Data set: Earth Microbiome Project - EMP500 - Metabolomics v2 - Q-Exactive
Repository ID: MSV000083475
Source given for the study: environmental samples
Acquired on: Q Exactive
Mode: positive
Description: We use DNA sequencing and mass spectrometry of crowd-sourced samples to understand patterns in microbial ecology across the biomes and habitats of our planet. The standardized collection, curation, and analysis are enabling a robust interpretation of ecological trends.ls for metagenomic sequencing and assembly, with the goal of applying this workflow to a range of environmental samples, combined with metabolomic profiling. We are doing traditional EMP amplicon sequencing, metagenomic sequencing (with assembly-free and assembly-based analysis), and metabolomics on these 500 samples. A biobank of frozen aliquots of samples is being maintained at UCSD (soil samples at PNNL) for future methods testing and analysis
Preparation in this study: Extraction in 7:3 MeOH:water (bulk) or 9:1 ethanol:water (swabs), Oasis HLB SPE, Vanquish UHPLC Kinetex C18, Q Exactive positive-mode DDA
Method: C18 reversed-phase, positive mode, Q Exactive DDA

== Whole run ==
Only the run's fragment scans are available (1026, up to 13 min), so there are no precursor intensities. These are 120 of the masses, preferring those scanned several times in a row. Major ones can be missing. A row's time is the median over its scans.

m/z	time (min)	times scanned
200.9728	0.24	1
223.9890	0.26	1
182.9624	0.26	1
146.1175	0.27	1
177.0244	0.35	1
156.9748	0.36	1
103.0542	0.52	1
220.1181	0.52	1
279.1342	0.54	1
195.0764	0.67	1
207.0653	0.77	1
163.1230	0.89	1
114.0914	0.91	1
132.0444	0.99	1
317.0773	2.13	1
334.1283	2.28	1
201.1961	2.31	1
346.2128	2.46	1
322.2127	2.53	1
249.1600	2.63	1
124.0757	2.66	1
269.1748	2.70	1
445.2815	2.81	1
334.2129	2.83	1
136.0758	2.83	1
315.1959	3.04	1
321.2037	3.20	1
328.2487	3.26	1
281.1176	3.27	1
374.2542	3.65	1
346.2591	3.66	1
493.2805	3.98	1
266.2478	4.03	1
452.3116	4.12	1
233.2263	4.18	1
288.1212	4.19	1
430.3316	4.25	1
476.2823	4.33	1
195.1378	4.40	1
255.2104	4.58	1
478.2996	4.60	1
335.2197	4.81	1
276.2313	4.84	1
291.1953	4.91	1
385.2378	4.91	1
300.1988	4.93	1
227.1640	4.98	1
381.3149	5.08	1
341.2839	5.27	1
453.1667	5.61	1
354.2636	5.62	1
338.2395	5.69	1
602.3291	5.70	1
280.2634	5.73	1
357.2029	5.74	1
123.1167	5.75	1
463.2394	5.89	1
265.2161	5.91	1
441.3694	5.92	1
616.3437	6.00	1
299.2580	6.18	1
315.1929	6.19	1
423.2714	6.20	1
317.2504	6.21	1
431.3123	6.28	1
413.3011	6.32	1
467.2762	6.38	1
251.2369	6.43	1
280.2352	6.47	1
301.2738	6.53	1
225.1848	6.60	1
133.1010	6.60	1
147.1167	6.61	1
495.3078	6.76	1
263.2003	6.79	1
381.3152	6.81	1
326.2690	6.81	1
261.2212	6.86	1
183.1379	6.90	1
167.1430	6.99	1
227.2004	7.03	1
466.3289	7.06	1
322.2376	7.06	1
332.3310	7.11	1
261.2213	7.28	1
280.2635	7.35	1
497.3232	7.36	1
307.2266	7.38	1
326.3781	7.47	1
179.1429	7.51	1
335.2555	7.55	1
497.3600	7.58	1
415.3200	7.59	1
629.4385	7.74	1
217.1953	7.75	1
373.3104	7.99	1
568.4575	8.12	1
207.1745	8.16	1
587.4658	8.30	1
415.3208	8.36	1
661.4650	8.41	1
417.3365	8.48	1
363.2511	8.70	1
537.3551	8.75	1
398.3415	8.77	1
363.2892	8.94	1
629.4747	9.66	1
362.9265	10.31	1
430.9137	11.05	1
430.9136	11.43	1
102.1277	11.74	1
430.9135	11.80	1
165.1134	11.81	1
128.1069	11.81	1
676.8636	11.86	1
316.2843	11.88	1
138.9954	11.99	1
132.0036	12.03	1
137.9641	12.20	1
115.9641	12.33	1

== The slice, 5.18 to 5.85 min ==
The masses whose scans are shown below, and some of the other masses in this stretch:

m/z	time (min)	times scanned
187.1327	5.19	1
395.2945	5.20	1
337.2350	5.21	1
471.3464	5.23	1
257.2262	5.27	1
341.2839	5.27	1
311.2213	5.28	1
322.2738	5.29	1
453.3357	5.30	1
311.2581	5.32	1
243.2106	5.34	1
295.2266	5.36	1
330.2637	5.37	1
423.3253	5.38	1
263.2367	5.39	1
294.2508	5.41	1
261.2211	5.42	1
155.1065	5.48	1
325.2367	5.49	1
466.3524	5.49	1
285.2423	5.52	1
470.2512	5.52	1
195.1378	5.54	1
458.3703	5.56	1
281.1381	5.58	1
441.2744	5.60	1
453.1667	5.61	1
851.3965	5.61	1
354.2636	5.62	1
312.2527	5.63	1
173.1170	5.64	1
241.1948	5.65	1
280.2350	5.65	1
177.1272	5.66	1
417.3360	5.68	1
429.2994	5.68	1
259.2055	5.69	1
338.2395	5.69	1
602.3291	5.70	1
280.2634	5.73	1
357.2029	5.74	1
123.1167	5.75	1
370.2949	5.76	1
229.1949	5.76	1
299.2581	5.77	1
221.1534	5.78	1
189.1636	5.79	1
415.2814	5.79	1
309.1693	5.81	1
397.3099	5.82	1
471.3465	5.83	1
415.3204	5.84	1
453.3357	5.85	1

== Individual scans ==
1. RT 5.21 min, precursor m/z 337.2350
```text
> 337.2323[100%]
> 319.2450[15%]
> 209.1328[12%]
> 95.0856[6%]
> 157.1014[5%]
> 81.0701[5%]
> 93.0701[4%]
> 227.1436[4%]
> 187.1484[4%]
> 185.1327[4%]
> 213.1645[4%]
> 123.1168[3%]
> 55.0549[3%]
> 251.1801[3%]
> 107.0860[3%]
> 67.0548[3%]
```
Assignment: Low-mass fragments fit 123.1168 C9H15+, 107.0860 C8H11+, 95.0856 C7H11+, 93.0701 C7H9+, 81.0701 C6H9+, 67.0548 C5H7+.

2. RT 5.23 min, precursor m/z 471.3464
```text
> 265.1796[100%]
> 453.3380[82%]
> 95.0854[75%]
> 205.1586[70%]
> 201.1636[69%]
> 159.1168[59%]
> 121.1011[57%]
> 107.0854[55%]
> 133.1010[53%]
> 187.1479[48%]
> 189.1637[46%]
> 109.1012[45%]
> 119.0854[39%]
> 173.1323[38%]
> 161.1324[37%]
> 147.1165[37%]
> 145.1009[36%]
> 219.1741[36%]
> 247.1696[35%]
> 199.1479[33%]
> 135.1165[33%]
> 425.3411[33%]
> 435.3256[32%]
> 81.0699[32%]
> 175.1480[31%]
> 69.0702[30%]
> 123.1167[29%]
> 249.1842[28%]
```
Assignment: Mass differences fit 2 H2O to 435.3256, CH2O2 to 425.3411. Low-mass fragments fit 173.1323 C13H17+, 161.1324 C12H17+, 159.1168 C12H15+, 147.1165 C11H15+, 145.1009 C11H13+, 135.1165 C10H15+, 133.1010 C10H13+, 123.1167 C9H15+, 119.0854 C9H11+, 109.1012 C8H13+, 107.0854 C8H11+, 95.0854 C7H11+, 81.0699 C6H9+, 69.0702 C5H9+.

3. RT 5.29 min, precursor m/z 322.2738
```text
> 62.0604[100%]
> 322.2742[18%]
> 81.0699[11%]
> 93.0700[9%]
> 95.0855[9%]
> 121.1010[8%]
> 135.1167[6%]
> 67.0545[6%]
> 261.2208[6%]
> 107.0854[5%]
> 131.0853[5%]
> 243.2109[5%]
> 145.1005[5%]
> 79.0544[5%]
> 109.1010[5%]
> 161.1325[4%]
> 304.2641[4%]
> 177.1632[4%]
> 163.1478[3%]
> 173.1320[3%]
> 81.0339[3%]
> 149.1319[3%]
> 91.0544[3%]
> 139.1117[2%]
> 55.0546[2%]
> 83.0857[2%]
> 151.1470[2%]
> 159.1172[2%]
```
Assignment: Tentatively the lipid NAE 18:3 (C20H35NO2, [M+H]+). (p = 0.97).
Annotated peaks: 322.2742 C20H36NO2+ precursor | 304.2641 C20H34NO+ (H2O lost) | 261.2208 C18H29O+ (C2H7NO lost) | 243.2109 C18H27+ | 161.1325 C12H17+ | 145.1005 C11H13+ | 135.1167 C10H15+ | 131.0853 C10H11+ | 109.1010 C8H13+ | 107.0854 C8H11+ | 95.0855 C7H11+ | 93.0700 C7H9+ | 81.0699 C6H9+ | 79.0544 C6H7+ | 67.0545 C5H7+ | 62.0604 C2H8NO+

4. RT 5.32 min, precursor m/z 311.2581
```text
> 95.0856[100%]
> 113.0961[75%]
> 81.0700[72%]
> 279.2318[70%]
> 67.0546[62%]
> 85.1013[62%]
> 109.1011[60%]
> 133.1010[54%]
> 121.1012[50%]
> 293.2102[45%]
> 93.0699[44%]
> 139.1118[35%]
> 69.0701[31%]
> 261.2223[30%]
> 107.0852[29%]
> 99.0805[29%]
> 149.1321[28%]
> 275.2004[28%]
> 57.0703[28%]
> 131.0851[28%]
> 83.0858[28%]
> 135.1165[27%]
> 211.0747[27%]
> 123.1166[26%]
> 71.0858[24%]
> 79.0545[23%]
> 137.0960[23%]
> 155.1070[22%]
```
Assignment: Tentatively the lipid FA 18:2;O methyl ester (C19H34O3, [M+H]+). (p = 0.58).
Annotated peaks: 279.2318 C18H31O2+ (CH4O lost) | 155.1070 C9H15O2+ | 149.1321 C11H17+ | 139.1118 C9H15O+ | 137.0960 C9H13O+ | 135.1165 C10H15+ | 133.1010 C10H13+ | 131.0851 C10H11+ | 123.1166 C9H15+ | 113.0961 C7H13O+ | 109.1011 C8H13+ | 107.0852 C8H11+ | 99.0805 C6H11O+ | 95.0856 C7H11+ | 93.0699 C7H9+ | 85.1013 C6H13+ | 83.0858 C6H11+ | 81.0700 C6H9+ | 79.0545 C6H7+ | 71.0858 C5H11+ | 69.0701 C5H9+ | 67.0546 C5H7+ | 57.0703 C4H9+

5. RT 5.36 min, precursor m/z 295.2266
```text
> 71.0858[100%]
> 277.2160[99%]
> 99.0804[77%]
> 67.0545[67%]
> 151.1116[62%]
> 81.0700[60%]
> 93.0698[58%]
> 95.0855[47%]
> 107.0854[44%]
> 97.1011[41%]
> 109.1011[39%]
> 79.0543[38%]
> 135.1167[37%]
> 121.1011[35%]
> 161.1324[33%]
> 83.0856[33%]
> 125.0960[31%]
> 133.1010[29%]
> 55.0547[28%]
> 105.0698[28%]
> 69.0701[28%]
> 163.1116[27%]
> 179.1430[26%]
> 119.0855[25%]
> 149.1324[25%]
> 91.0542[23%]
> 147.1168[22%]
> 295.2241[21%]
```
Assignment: Tentatively the lipid FA 18:3;O (C18H30O3, [M+H]+). (p = 0.55).
Annotated peaks: 295.2241 C18H31O3+ precursor | 277.2160 C18H29O2+ (H2O lost) | 179.1430 C12H19O+ | 163.1116 C11H15O+ | 161.1324 C12H17+ | 151.1116 C10H15O+ | 149.1324 C11H17+ | 147.1168 C11H15+ | 135.1167 C10H15+ | 133.1010 C10H13+ | 125.0960 C8H13O+ | 119.0855 C9H11+ | 109.1011 C8H13+ | 107.0854 C8H11+ | 105.0698 C8H9+ | 99.0804 C6H11O+ | 97.1011 C7H13+ | 95.0855 C7H11+ | 93.0698 C7H9+ | 91.0542 C7H7+ | 83.0856 C6H11+ | 81.0700 C6H9+ | 79.0543 C6H7+ | 71.0858 C5H11+ | 69.0701 C5H9+ | 67.0545 C5H7+ | 55.0547 C4H7+

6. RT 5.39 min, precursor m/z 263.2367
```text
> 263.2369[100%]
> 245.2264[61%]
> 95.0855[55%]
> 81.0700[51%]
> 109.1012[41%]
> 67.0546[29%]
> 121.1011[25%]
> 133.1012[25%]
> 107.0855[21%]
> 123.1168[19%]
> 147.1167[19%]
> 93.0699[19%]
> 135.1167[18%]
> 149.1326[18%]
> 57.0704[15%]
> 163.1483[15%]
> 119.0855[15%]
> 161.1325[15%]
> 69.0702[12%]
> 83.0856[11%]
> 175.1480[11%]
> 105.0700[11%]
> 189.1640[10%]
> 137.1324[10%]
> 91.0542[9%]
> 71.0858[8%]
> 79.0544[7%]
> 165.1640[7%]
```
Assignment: The ion is C18H31O+. (p = 1.00).
Annotated peaks: 263.2369 C18H31O+ precursor | 245.2264 C18H29+ (H2O lost) | 189.1640 C14H21+ (C4H10O lost) | 175.1480 C13H19+ (C5H12O lost) | 165.1640 C12H21+ (C6H10O lost) | 163.1483 C12H19+ | 161.1325 C12H17+ | 149.1326 C11H17+ | 147.1167 C11H15+ | 137.1324 C10H17+ | 135.1167 C10H15+ | 133.1012 C10H13+ | 123.1168 C9H15+ | 119.0855 C9H11+ | 109.1012 C8H13+ | 107.0855 C8H11+ | 105.0700 C8H9+ | 95.0855 C7H11+ | 93.0699 C7H9+ | 91.0542 C7H7+ | 83.0856 C6H11+ | 81.0700 C6H9+ | 79.0544 C6H7+ | 71.0858 C5H11+ | 69.0702 C5H9+ | 67.0546 C5H7+ | 57.0704 C4H9+

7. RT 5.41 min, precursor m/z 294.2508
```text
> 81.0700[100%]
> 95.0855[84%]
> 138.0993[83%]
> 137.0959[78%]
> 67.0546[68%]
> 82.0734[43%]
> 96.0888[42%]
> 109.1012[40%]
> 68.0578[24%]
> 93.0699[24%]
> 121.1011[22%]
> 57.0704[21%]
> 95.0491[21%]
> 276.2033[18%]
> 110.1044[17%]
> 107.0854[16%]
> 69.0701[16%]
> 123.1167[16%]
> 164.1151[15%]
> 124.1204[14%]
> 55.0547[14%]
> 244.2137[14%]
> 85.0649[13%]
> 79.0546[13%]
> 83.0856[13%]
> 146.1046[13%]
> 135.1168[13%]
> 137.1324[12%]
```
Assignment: Ion formula probably C19H33O2+. What was isolated is the M+1 isotope of that ion. (p = 0.86)

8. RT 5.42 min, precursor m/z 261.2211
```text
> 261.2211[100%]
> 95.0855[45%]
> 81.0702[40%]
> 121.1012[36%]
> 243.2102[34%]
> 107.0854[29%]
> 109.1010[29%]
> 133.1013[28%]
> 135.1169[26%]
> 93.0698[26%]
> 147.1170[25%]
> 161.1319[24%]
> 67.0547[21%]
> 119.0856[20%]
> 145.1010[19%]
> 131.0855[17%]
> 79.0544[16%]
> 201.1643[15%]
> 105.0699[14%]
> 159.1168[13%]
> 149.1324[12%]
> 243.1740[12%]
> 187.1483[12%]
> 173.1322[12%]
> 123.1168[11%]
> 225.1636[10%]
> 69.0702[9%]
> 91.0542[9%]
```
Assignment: Tentatively the lipid FA 18:3 (C18H30O2, [M+H-H2O]+). (p = 0.53).
Annotated peaks: 261.2211 C18H29O+ precursor | 243.2102 C18H27+ (H2O lost) | 201.1643 C15H21+ (C3H8O lost) | 187.1483 C14H19+ (C4H10O lost) | 173.1322 C13H17+ (C5H12O lost) | 161.1319 C12H17+ | 159.1168 C12H15+ | 149.1324 C11H17+ | 147.1170 C11H15+ | 145.1010 C11H13+ | 135.1169 C10H15+ | 133.1013 C10H13+ | 131.0855 C10H11+ | 123.1168 C9H15+ | 119.0856 C9H11+ | 109.1010 C8H13+ | 107.0854 C8H11+ | 105.0699 C8H9+ | 95.0855 C7H11+ | 93.0698 C7H9+ | 91.0542 C7H7+ | 81.0702 C6H9+ | 79.0544 C6H7+ | 69.0702 C5H9+ | 67.0547 C5H7+

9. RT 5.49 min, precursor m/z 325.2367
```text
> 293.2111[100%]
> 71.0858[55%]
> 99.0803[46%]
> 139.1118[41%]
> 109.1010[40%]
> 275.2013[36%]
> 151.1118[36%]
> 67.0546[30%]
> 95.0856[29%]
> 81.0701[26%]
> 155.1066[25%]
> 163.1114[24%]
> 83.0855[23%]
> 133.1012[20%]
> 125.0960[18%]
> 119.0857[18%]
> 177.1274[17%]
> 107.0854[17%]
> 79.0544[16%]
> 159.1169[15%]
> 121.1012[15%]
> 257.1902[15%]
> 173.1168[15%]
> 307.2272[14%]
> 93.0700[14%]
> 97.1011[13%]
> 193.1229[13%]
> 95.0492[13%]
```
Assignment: Tentatively the lipid FA 18:3;O2 methyl ester (C19H32O4, [M+H]+). (p = 0.52).
Annotated peaks: 307.2272 C19H31O3+ (H2O lost) | 293.2111 C18H29O3+ (CH4O lost) | 275.2013 C18H27O2+ | 257.1902 C18H25O+ | 193.1229 C12H17O2+ | 177.1274 C12H17O+ | 173.1168 C9H17O3+ | 163.1114 C11H15O+ | 159.1169 C12H15+ | 155.1066 C9H15O2+ | 151.1118 C10H15O+ | 139.1118 C9H15O+ | 133.1012 C10H13+ | 125.0960 C8H13O+ | 119.0857 C9H11+ | 109.1010 C8H13+ | 107.0854 C8H11+ | 99.0803 C6H11O+ | 97.1011 C7H13+ | 95.0856 C7H11+ | 95.0492 C6H7O+ | 93.0700 C7H9+ | 83.0855 C6H11+ | 81.0701 C6H9+ | 79.0544 C6H7+ | 71.0858 C5H11+ | 67.0546 C5H7+

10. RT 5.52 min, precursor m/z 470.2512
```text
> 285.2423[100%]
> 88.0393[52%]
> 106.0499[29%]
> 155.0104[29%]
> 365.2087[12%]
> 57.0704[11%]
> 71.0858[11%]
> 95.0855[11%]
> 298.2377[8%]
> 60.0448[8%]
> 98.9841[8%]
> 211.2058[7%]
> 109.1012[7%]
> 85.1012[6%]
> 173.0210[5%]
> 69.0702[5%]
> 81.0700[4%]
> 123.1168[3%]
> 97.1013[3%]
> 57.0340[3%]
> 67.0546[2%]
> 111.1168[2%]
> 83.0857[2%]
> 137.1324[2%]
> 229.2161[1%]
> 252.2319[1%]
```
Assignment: Tentatively the lipid LPS 14:0 (C20H40NO9P, [M+H]+). (p = 0.59).
Annotated peaks: 365.2087 C17H34O6P+ | 298.2377 C17H32NO3+ | 285.2423 C17H33O3+ | 211.2058 C14H27O+ | 173.0210 C3H10O6P+ | 155.0104 C3H8O5P+ | 109.1012 C8H13+ | 106.0499 C3H8NO3+ | 98.9841 H4O4P+ | 95.0855 C7H11+ | 88.0393 C3H6NO2+ | 85.1012 C6H13+ | 81.0700 C6H9+ | 71.0858 C5H11+ | 69.0702 C5H9+ | 60.0448 C2H6NO+ | 57.0704 C4H9+

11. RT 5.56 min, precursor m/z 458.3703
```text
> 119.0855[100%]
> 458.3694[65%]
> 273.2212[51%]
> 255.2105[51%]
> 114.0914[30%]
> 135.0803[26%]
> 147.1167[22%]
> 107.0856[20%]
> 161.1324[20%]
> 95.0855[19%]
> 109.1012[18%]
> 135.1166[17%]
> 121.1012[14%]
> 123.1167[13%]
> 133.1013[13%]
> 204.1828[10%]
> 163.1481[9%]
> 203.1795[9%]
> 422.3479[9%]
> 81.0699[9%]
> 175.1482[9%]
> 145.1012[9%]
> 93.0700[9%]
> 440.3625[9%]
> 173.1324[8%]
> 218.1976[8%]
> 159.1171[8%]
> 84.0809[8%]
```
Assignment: The ion is C30H49O3+. What was isolated is the M+1 isotope of that ion. (p = 0.93)

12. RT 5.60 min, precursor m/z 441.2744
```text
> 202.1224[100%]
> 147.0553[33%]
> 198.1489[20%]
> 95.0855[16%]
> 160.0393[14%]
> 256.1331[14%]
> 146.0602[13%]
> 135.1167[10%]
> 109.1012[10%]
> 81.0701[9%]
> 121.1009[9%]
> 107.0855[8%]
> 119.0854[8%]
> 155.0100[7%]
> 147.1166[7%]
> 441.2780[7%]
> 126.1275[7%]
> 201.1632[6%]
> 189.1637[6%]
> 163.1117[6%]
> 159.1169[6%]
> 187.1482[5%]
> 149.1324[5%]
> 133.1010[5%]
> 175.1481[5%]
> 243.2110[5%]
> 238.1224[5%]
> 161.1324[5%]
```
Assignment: Ranked ion formulas (unconfirmed): C26H37N2O4+ 0.82. The first would be C26H36N2O4 as [M+H]+. Assuming C26H37N2O4+: assigned product ions: 256.1331 C16H18NO2+, 243.2110 C18H27+, 238.1224 C16H16NO+, 202.1224 C13H16NO+, 201.1632 C15H21+, 198.1489 C11H20NO2+, 189.1637 C14H21+, 187.1482 C14H19+, 175.1481 C13H19+, 163.1117 C11H15O+, 161.1324 C12H17+, 160.0393 C9H6NO2+, 159.1169 C12H15+, 149.1324 C11H17+, 147.1166 C11H15+, 147.0553 C8H7N2O+, 146.0602 C9H8NO+, 135.1167 C10H15+, 133.1010 C10H13+, 126.1275 C8H16N+, 119.0854 C9H11+, 109.1012 C8H13+, 107.0855 C8H11+, 95.0855 C7H11+, 81.0701 C6H9+.

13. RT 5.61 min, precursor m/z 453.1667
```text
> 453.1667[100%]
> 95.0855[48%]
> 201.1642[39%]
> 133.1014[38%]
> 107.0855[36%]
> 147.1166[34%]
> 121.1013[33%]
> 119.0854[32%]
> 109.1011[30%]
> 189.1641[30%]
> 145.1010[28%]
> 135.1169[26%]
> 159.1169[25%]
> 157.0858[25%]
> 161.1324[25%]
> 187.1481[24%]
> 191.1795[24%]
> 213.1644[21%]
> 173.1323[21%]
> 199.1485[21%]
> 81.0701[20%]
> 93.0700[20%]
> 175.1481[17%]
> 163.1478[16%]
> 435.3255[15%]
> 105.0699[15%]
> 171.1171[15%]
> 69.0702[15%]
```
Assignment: Ranked ion formulas (unconfirmed): C22H30O8P+ 0.66; C24H25N2O7+ 0.10. The first would be C22H29O8P as [M+H]+. Assuming C22H30O8P+: assigned product ions: 213.1644 C16H21+, 201.1642 C15H21+, 199.1485 C15H19+, 191.1795 C14H23+, 189.1641 C14H21+, 187.1481 C14H19+, 175.1481 C13H19+, 173.1323 C13H17+, 171.1171 C13H15+, 163.1478 C12H19+, 161.1324 C12H17+, 159.1169 C12H15+, 157.0858 C8H13O3+, 147.1166 C11H15+, 145.1010 C11H13+, 135.1169 C10H15+, 133.1014 C10H13+, 119.0854 C9H11+, 109.1011 C8H13+, 107.0855 C8H11+, 105.0699 C8H9+, 95.0855 C7H11+, 93.0700 C7H9+, 81.0701 C6H9+, 69.0702 C5H9+.

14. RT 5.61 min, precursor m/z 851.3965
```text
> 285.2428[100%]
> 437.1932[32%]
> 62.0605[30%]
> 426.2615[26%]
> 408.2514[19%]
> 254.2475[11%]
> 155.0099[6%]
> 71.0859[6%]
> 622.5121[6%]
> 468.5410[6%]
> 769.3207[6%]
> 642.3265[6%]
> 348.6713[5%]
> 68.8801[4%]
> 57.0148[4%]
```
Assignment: Tentatively Eplerenone, COC(=O)C1C=C2CC(=O)CCC2(C)C23OC2CC2(C)C(CCC24CCC(=O)O4)C13 or a related isomer (C24H30O6, [2M+Na]+). This ion alone may not settle the call. (p = 0.63).
Annotated peaks: 437.1932 C24H30NaO6+ | 426.2615 C23H38O7+• | 408.2514 C23H36O6+• | 285.2428 C17H33O3+ | 71.0859 C5H11+

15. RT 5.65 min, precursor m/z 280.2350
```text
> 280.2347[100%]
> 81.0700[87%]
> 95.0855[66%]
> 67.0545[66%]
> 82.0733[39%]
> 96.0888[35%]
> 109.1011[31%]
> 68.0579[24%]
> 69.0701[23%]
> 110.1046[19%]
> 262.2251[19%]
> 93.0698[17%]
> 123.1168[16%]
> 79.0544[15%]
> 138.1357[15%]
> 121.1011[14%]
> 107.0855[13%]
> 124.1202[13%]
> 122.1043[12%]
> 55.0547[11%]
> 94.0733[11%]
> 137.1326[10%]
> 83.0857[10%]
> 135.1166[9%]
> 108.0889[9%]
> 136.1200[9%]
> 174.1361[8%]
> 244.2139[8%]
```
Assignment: The ion is C18H31O2+. (p = 0.98) Likely class: Fatty Acyls. What was isolated is the M+1 isotope of that ion.

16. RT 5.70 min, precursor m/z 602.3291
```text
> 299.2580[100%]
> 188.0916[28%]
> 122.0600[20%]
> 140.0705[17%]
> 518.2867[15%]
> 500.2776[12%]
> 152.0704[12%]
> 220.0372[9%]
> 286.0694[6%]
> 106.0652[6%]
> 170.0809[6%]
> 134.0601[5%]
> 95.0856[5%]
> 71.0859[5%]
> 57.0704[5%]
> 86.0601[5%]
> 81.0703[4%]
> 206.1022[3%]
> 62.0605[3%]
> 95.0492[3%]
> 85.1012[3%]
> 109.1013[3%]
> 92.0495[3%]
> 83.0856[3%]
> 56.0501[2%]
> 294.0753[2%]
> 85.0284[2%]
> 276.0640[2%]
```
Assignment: Ranked ion formulas (unconfirmed): C26H53NO12P+ 0.27. Low-mass fragments fit 170.0809 C8H12NO3+, 152.0704 C8H10NO2+, 140.0705 C7H10NO2+, 122.0600 C7H8NO+, 106.0652 C7H8N+, 95.0856 C7H11+, 71.0859 C5H11+.

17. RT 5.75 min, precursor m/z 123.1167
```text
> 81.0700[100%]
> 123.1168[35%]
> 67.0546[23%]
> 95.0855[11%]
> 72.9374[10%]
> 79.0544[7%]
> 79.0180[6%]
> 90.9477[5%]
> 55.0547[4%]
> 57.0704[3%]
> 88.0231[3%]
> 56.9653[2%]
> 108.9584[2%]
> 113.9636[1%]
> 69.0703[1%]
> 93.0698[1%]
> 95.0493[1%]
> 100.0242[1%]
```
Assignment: The ion is C9H15+. (p = 1.00).
Annotated peaks: 123.1168 C9H15+ precursor | 95.0855 C7H11+ (C2H4 lost) | 81.0700 C6H9+ (C3H6 lost) | 79.0544 C6H7+ (C3H8 lost) | 67.0546 C5H7+ (C4H8 lost)

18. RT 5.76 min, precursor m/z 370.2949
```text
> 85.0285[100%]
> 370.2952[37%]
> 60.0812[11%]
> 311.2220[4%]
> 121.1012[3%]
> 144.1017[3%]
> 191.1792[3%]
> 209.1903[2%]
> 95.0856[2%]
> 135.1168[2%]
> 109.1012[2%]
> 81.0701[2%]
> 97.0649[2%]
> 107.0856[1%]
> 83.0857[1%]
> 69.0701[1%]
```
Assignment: Fragments are those of a acylcarnitine. Mass fits CAR 14:1, C21H39NO4, as [M+H]+.
Annotated peaks: 370.2952 C21H40NO4+ precursor | 311.2220 C18H31O4+ (C3H9N lost) | 85.0285 C4H5O2+ | 60.0812 C3H10N+

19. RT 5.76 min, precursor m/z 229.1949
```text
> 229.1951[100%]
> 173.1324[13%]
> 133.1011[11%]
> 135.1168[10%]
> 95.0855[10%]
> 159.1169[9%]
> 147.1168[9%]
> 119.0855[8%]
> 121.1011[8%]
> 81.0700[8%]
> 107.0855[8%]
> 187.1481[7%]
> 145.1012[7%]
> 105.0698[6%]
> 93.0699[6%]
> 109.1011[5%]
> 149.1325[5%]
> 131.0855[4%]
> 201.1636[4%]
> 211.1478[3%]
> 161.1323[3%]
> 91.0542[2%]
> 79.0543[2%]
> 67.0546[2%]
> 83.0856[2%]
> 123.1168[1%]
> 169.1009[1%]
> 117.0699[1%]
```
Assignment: The ion is C17H25+. (p = 0.99).
Annotated peaks: 229.1951 C17H25+ precursor | 201.1636 C15H21+ (C2H4 lost) | 187.1481 C14H19+ (C3H6 lost) | 173.1324 C13H17+ (C4H8 lost) | 161.1323 C12H17+ (C5H8 lost) | 159.1169 C12H15+ (C5H10 lost) | 149.1325 C11H17+ (C6H8 lost) | 147.1168 C11H15+ (C6H10 lost) | 145.1012 C11H13+ (C6H12 lost) | 135.1168 C10H15+ (C7H10 lost) | 133.1011 C10H13+ (C7H12 lost) | 131.0855 C10H11+ (C7H14 lost) | 123.1168 C9H15+ | 119.0855 C9H11+ | 117.0699 C9H9+ | 109.1011 C8H13+ | 107.0855 C8H11+ | 105.0698 C8H9+ | 95.0855 C7H11+ | 93.0699 C7H9+ | 91.0542 C7H7+ | 83.0856 C6H11+ | 81.0700 C6H9+ | 79.0543 C6H7+ | 67.0546 C5H7+

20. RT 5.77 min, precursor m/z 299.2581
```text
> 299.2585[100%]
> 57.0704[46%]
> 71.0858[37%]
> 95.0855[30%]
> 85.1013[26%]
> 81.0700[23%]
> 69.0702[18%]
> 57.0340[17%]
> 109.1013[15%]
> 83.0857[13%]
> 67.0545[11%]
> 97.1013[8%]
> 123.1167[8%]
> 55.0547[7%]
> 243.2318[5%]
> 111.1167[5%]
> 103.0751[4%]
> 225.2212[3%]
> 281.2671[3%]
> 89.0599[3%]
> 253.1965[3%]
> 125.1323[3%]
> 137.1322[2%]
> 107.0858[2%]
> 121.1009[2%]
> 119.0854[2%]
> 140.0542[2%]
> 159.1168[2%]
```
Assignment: The ion is C18H35O3+. (p = 1.00).
Annotated peaks: 299.2585 C18H35O3+ precursor | 243.2318 C15H31O2+ (C3H4O lost) | 225.2212 C15H29O+ (C3H6O2 lost) | 137.1322 C10H17+ | 125.1323 C9H17+ | 123.1167 C9H15+ | 119.0854 C9H11+ | 111.1167 C8H15+ | 109.1013 C8H13+ | 107.0858 C8H11+ | 103.0751 C5H11O2+ | 97.1013 C7H13+ | 95.0855 C7H11+ | 85.1013 C6H13+ | 83.0857 C6H11+ | 81.0700 C6H9+ | 71.0858 C5H11+ | 69.0702 C5H9+ | 67.0545 C5H7+ | 57.0704 C4H9+ | 57.0340 C3H5O+ | 55.0547 C4H7+

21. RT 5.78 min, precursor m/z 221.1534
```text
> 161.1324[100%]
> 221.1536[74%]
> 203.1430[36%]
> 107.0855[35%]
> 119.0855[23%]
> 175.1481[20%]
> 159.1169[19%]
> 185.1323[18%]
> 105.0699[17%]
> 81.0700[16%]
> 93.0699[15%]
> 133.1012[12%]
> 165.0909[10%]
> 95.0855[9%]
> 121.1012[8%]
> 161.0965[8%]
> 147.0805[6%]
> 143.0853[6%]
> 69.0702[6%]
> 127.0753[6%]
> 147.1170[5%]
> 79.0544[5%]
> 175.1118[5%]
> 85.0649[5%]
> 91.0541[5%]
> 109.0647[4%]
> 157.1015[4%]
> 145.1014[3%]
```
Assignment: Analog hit: Walleminone | C=C1CC(O)C(O)C(C)C(=O)CC2C1CC2(C)C | [M+H-H2O]+ | delta -14.0157 | -CH2. Ion formula C14H21O2+. The scaffold is a hypothesis.
Annotated peaks: 221.1536 C14H21O2+ precursor | 203.1430 C14H19O+ (H2O lost) | 185.1323 C14H17+ (2 H2O lost) | 175.1481 C13H19+ (CH2O2 lost) | 175.1118 C12H15O+ (C2H6O lost) | 165.0909 C10H13O2+ (C4H8 lost) | 161.1324 C12H17+ (C2H4O2 lost) | 161.0965 C11H13O+ (C3H8O lost) | 159.1169 C12H15+ (C2H6O2 lost) | 157.1015 C12H13+ | 147.1170 C11H15+ (C3H6O2 lost) | 147.0805 C10H11O+ (C4H10O lost) | 145.1014 C11H13+ (C3H8O2 lost) | 143.0853 C11H11+ | 133.1012 C10H13+ (C4H8O2 lost) | 127.0753 C7H11O2+ (C7H10 lost) | 119.0855 C9H11+ | 109.0647 C7H9O+ | 107.0855 C8H11+ | 105.0699 C8H9+ | 95.0855 C7H11+ | 93.0699 C7H9+ | 91.0541 C7H7+ | 81.0700 C6H9+ | 79.0544 C6H7+ | 69.0702 C5H9+

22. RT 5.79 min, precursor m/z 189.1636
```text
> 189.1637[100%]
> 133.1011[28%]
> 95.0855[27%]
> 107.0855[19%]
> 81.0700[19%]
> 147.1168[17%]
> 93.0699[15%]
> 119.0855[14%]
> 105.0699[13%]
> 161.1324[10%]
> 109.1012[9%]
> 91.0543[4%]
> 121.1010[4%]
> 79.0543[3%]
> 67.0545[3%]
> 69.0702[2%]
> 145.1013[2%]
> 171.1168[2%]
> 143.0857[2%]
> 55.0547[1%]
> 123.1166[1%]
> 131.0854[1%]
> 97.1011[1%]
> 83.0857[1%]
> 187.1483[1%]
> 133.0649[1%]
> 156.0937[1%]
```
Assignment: The ion is C14H21+. (p = 1.00).
Annotated peaks: 189.1637 C14H21+ precursor | 161.1324 C12H17+ (C2H4 lost) | 147.1168 C11H15+ (C3H6 lost) | 145.1013 C11H13+ (C3H8 lost) | 133.1011 C10H13+ (C4H8 lost) | 119.0855 C9H11+ (C5H10 lost) | 109.1012 C8H13+ (C6H8 lost) | 107.0855 C8H11+ (C6H10 lost) | 105.0699 C8H9+ (C6H12 lost) | 95.0855 C7H11+ (C7H10 lost) | 93.0699 C7H9+ (C7H12 lost) | 91.0543 C7H7+ (C7H14 lost) | 81.0700 C6H9+ | 79.0543 C6H7+ | 69.0702 C5H9+ | 67.0545 C5H7+ | 55.0547 C4H7+

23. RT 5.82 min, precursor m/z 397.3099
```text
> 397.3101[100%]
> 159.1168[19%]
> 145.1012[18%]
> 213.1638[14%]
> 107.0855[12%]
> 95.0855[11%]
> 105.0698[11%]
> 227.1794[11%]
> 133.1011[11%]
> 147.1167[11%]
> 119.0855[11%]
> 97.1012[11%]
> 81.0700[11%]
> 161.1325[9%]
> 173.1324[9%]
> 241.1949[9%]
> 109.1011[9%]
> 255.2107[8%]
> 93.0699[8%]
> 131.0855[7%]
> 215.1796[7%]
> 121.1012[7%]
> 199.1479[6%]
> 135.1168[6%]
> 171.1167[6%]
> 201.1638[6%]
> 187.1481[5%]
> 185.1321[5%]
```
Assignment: The ion is C27H41O2+. (p = 1.00). Likely class: Steroids and steroid derivatives.
Annotated peaks: 397.3101 C27H41O2+ precursor | 255.2107 C19H27+ | 241.1949 C18H25+ | 227.1794 C17H23+ | 215.1796 C16H23+ | 213.1638 C16H21+ | 201.1638 C15H21+ | 199.1479 C15H19+ | 187.1481 C14H19+ | 185.1321 C14H17+ | 173.1324 C13H17+ | 171.1167 C13H15+ | 161.1325 C12H17+ | 159.1168 C12H15+ | 147.1167 C11H15+ | 145.1012 C11H13+ | 135.1168 C10H15+ | 133.1011 C10H13+ | 131.0855 C10H11+ | 119.0855 C9H11+ | 109.1011 C8H13+ | 107.0855 C8H11+ | 105.0698 C8H9+ | 97.1012 C7H13+ | 95.0855 C7H11+ | 93.0699 C7H9+ | 81.0700 C6H9+

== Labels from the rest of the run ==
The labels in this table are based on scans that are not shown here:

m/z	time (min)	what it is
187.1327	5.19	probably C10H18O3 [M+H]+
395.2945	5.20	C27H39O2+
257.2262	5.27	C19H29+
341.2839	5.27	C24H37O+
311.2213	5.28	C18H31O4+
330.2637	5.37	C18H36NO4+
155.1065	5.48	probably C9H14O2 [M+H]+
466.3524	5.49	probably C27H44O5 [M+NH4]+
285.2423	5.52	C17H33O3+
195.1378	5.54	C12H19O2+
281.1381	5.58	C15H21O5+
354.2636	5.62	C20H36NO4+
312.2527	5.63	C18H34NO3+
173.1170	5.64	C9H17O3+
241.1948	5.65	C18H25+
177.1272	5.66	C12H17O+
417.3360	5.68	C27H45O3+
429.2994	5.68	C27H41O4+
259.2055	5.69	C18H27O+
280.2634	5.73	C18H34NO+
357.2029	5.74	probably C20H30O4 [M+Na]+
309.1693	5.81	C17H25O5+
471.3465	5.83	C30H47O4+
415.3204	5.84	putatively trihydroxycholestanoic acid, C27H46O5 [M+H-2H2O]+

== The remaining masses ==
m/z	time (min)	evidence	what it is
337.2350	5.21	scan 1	unlabelled
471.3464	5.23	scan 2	unlabelled
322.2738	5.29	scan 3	tentatively NAE 18:3, C20H35NO2 [M+H]+
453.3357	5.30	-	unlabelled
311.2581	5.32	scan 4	tentatively FA 18:2;O methyl ester, C19H34O3 [M+H]+
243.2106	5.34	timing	probably [M+H-2H2O]+ of the molecule that gives 261.2211 (tentatively FA 18:3)
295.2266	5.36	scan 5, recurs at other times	tentatively FA 18:3;O, C18H30O3 [M+H]+ (perhaps background, or a peak's tail)
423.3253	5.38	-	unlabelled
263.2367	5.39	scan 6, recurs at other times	C18H31O+ (perhaps background, or a peak's tail)
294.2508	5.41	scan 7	perhaps an isotope peak of C19H33O2+
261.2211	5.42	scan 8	tentatively FA 18:3, C18H30O2 [M+H-H2O]+
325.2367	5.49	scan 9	tentatively FA 18:3;O2 methyl ester, C19H32O4 [M+H]+
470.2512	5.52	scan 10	tentatively LPS 14:0, C20H40NO9P [M+H]+
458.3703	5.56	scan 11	perhaps an isotope peak of C30H49O3+
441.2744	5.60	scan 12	unlabelled
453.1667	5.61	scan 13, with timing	probably [M+K]+ of the molecule that gives 851.3965 (tentatively Eplerenone or an isomer)
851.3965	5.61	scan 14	tentatively Eplerenone or an isomer, C24H30O6 [2M+Na]+
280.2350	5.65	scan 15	perhaps an isotope peak of C18H31O2+
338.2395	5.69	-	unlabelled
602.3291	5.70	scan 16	unlabelled
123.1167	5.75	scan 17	C9H15+
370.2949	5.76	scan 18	CAR 14:1, C21H39NO4 [M+H]+
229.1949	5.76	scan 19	C17H25+
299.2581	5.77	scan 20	C18H35O3+
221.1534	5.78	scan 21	C14H21O2+
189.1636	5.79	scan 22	C14H21+
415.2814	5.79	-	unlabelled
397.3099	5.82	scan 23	C27H41O2+
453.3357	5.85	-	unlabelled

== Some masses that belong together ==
- At 5.42 min, 2 masses probably come from one molecule, tentatively FA 18:3 (C18H30O2): 261.2211 [M+H-H2O]+ and 243.2106 [M+H-2H2O]+.
- At 5.61 min, 2 masses probably come from one molecule, tentatively Eplerenone or an isomer (C24H30O6): 851.3965 [2M+Na]+ and 453.1667 [M+K]+.